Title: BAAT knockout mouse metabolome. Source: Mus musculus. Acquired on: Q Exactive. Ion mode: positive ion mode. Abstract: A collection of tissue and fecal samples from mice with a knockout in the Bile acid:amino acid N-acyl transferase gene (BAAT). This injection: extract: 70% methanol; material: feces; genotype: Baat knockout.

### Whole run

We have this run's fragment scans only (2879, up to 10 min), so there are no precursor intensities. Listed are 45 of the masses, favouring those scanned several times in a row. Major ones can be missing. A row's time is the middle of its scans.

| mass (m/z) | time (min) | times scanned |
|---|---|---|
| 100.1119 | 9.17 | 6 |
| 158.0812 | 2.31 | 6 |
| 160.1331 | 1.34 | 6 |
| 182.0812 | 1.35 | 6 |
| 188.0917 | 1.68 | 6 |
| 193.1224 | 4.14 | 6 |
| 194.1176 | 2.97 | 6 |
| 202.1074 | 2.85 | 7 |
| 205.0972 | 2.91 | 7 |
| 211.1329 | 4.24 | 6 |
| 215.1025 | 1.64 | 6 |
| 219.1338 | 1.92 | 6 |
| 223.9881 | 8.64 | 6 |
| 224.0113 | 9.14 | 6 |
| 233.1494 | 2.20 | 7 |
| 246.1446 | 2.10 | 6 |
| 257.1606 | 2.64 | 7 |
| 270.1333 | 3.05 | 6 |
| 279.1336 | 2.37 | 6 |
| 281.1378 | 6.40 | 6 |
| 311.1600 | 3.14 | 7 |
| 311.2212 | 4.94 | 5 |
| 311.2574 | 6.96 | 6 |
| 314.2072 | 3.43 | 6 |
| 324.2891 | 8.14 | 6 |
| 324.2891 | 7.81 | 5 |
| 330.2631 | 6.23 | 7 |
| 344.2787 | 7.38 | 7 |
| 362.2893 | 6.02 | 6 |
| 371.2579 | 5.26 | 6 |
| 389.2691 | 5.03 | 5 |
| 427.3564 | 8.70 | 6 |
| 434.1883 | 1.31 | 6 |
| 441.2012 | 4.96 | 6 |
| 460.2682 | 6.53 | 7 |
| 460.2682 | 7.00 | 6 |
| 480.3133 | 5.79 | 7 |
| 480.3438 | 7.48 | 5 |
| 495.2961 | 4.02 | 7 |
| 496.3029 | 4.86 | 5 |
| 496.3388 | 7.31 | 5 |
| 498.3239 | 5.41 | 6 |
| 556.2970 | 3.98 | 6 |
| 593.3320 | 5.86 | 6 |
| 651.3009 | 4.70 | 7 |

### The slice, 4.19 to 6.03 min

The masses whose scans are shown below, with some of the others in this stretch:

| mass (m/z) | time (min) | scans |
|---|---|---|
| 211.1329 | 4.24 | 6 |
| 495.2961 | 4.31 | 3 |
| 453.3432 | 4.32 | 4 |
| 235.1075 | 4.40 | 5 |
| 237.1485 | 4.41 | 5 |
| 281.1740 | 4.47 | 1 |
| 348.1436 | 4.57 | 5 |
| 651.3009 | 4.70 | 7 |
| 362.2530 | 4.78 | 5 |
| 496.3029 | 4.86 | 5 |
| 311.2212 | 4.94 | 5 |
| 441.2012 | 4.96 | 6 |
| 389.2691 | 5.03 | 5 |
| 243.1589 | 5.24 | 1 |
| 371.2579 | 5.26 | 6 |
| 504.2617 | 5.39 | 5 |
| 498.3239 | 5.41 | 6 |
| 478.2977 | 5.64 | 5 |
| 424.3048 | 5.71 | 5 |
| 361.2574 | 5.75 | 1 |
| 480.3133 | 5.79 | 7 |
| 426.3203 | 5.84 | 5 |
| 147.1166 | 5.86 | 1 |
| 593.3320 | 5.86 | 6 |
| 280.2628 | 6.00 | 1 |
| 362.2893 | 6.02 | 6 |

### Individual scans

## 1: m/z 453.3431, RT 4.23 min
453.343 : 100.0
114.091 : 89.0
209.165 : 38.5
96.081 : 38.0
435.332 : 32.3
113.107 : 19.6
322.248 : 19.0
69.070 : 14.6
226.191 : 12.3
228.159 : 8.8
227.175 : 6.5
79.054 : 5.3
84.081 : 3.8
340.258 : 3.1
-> Ion formula C24H45N4O4+; adduct and structure open. Estimated probability 0.99. Likely class: Lactams.
Peak assignments: m/z 453.343 precursor | m/z 435.332 C24H43N4O3+ (loss of H2O) | m/z 322.248 C18H32N3O2+ | m/z 228.159 C12H22NO3+ | m/z 227.175 C12H23N2O2+ | m/z 226.191 C12H24N3O+ | m/z 209.165 C12H21N2O+ | m/z 114.091 C6H12NO+ | m/z 113.107 C6H13N2+ | m/z 96.081 C6H10N+ | m/z 84.081 C5H10N+ | m/z 79.054 C6H7+ | m/z 69.070 C5H9+

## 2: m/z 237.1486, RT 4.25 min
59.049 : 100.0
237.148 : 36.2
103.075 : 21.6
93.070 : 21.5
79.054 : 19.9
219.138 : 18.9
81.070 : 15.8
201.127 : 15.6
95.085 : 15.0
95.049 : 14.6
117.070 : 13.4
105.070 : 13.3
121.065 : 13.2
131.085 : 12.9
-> Ion formula C14H21O3+; adduct and structure open. Estimated probability 1.00.
Peak assignments: m/z 237.148 precursor | m/z 219.138 C14H19O2+ (loss of H2O) | m/z 201.127 C14H17O+ (loss of 2 H2O) | m/z 131.085 C10H11+ | m/z 121.065 C8H9O+ | m/z 117.070 C9H9+ | m/z 105.070 C8H9+ | m/z 103.075 C5H11O2+ | m/z 95.085 C7H11+ | m/z 95.049 C6H7O+ | m/z 93.070 C7H9+ | m/z 81.070 C6H9+ | m/z 79.054 C6H7+ | m/z 59.049 C3H7O+

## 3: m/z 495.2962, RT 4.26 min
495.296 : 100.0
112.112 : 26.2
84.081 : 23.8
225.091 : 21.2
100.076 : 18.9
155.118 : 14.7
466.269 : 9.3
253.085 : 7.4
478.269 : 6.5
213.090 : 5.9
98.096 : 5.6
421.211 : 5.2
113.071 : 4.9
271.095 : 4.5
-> Likely formula C28H38N4O4 ([M+H]+, ion C28H39N4O4+). Estimated probability 0.97.
Structure candidates for C28H38N4O4 [M+H]+, most likely first: O=C1CC2NCCCNCCCCN(CCCN1)C(=O)CCc1ccc(O)c(c1)Oc1ccc2cc1 (in silico): 17% | O=C1CC2NCCCNCCCCN(CCCN1)C(=O)C(Cc1ccc(O)cc1)c1cc2ccc1O (in silico): 3% | something else: 80%
Peak assignments: m/z 495.296 precursor | m/z 478.269 C28H36N3O4+ (loss of NH3) | m/z 466.269 C27H36N3O4+ (loss of CH3N) | m/z 421.211 C25H29N2O4+ (loss of C3H10N2) | m/z 271.095 C16H15O4+ | m/z 253.085 C16H13O3+ | m/z 225.091 C15H13O2+ | m/z 213.090 C14H13O2+ | m/z 155.118 C8H15N2O+ | m/z 113.071 C5H9N2O+ | m/z 112.112 C7H14N+ | m/z 100.076 C5H10NO+ | m/z 98.096 C6H12N+ | m/z 84.081 C5H10N+

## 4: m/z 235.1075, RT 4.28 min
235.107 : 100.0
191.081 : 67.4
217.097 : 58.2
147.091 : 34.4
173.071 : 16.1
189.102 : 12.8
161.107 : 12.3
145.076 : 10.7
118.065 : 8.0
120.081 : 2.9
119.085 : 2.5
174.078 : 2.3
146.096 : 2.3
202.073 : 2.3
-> Ion formula C12H15N2O3+; adduct and structure open. Estimated probability 1.00.
Peak assignments: m/z 235.107 precursor | m/z 217.097 C12H13N2O2+ (loss of H2O) | m/z 191.081 C10H11N2O2+ (loss of C2H4O) | m/z 189.102 C11H13N2O+ (loss of CH2O2) | m/z 173.071 C10H9N2O+ (loss of C2H6O2) | m/z 161.107 C10H13N2+ (loss of C2H2O3) | m/z 147.091 C9H11N2+ (loss of C3H4O3) | m/z 145.076 C9H9N2+ (loss of C3H6O3) | m/z 120.081 C8H10N+ | m/z 118.065 C8H8N+

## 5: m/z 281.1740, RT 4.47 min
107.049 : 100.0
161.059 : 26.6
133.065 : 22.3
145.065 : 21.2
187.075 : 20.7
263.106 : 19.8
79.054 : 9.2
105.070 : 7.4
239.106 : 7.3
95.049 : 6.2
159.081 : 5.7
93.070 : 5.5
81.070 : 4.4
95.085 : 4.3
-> Likely formula C16H24O4 ([M+H]+, ion C16H25O4+). Estimated probability 0.87.
Peak assignments: m/z 145.065 C10H9O+ | m/z 133.065 C9H9O+ | m/z 107.049 C7H7O+ | m/z 105.070 C8H9+ | m/z 95.085 C7H11+ | m/z 95.049 C6H7O+ | m/z 93.070 C7H9+ | m/z 81.070 C6H9+ | m/z 79.054 C6H7+

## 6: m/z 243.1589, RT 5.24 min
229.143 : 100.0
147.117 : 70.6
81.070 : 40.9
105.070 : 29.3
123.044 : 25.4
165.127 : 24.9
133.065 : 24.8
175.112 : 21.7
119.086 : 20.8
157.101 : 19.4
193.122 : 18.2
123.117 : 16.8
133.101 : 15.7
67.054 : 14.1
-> A weak lead: FA 12:2;O2 methyl ester, C13H22O4, [M+H]+. Estimated probability 0.53.
Peak assignments: m/z 229.143 C12H21O4+ (loss of CH2) | m/z 193.122 C12H17O2+ | m/z 175.112 C12H15O+ | m/z 165.127 C11H17O+ (loss of C2H6O3) | m/z 157.101 C12H13+ | m/z 147.117 C11H15+ | m/z 133.101 C10H13+ | m/z 133.065 C9H9O+ | m/z 123.117 C9H15+ | m/z 123.044 C7H7O2+ | m/z 119.086 C9H11+ | m/z 105.070 C8H9+ | m/z 81.070 C6H9+ | m/z 67.054 C5H7+

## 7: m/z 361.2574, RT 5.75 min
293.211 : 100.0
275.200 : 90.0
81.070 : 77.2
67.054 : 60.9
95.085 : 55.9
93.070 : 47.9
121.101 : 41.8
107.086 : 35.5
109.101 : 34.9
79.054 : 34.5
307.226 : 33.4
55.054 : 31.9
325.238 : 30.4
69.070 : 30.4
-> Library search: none. Formula: undetermined. Precursor loses 2 H2O to 325.238, 3 H2O to 307.226. Small ions: 121.101 C9H13+, 109.101 C8H13+, 107.086 C8H11+, 95.085 C7H11+, 93.070 C7H9+, 81.070 C6H9+, 79.054 C6H7+, 69.070 C5H9+, 67.054 C5H7+, 55.054 C4H7+.

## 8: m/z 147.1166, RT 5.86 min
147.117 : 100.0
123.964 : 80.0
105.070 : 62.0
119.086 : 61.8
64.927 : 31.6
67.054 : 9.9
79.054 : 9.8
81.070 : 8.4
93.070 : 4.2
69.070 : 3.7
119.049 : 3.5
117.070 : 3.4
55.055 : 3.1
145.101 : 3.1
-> Ion formula C11H15+; adduct and structure open. Possibly formed in the source. Estimated probability 1.00.
Peak assignments: m/z 147.117 precursor | m/z 119.086 C9H11+ (loss of C2H4) | m/z 117.070 C9H9+ (loss of C2H6) | m/z 105.070 C8H9+ (loss of C3H6) | m/z 93.070 C7H9+ (loss of C4H6) | m/z 81.070 C6H9+ (loss of C5H6) | m/z 79.054 C6H7+ (loss of C5H8) | m/z 69.070 C5H9+ (loss of C6H6) | m/z 67.054 C5H7+ (loss of C6H8)

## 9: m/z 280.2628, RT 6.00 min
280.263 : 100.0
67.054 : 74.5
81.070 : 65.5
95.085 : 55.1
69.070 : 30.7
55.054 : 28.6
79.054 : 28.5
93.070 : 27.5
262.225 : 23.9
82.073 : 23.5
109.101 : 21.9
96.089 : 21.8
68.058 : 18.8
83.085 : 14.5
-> A weak lead: SPB 18:2;O2, C18H35NO2, [M+H-H2O]+. Estimated probability 0.63.
Peak assignments: m/z 280.263 precursor | m/z 109.101 C8H13+ | m/z 95.085 C7H11+ | m/z 93.070 C7H9+ | m/z 83.085 C6H11+ | m/z 81.070 C6H9+ | m/z 79.054 C6H7+ | m/z 69.070 C5H9+ | m/z 67.054 C5H7+ | m/z 55.054 C4H7+

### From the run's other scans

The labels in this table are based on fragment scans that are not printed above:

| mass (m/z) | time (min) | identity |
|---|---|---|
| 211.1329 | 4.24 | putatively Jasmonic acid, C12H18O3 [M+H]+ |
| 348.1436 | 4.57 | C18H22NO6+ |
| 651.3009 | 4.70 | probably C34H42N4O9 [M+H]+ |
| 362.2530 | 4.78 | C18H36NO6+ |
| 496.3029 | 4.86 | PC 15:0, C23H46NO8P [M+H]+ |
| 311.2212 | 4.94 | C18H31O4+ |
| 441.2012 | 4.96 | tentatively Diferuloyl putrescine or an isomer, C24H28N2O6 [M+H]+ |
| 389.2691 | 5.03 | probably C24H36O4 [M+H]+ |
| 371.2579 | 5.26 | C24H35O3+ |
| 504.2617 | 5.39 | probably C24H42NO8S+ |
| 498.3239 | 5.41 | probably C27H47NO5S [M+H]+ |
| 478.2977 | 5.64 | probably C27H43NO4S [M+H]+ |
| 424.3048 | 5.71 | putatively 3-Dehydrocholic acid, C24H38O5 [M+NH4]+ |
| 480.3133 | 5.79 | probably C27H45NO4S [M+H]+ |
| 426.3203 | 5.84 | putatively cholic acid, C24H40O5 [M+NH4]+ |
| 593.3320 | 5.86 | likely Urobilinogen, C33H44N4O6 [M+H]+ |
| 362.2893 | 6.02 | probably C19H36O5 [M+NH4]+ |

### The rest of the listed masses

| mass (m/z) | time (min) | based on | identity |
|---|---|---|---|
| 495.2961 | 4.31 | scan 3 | probably C28H38N4O4 [M+H]+ |
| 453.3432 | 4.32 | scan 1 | C24H45N4O4+ |
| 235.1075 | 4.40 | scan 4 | C12H15N2O3+ |
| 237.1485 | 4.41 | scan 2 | C14H21O3+ |
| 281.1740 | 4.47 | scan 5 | probably C16H24O4 [M+H]+ |
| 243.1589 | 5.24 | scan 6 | tentatively FA 12:2;O2 methyl ester, C13H22O4 [M+H]+ |
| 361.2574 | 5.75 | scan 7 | unknown |
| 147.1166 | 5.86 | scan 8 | C11H15+ |
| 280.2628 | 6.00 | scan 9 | tentatively SPB 18:2;O2, C18H35NO2 [M+H-H2O]+ |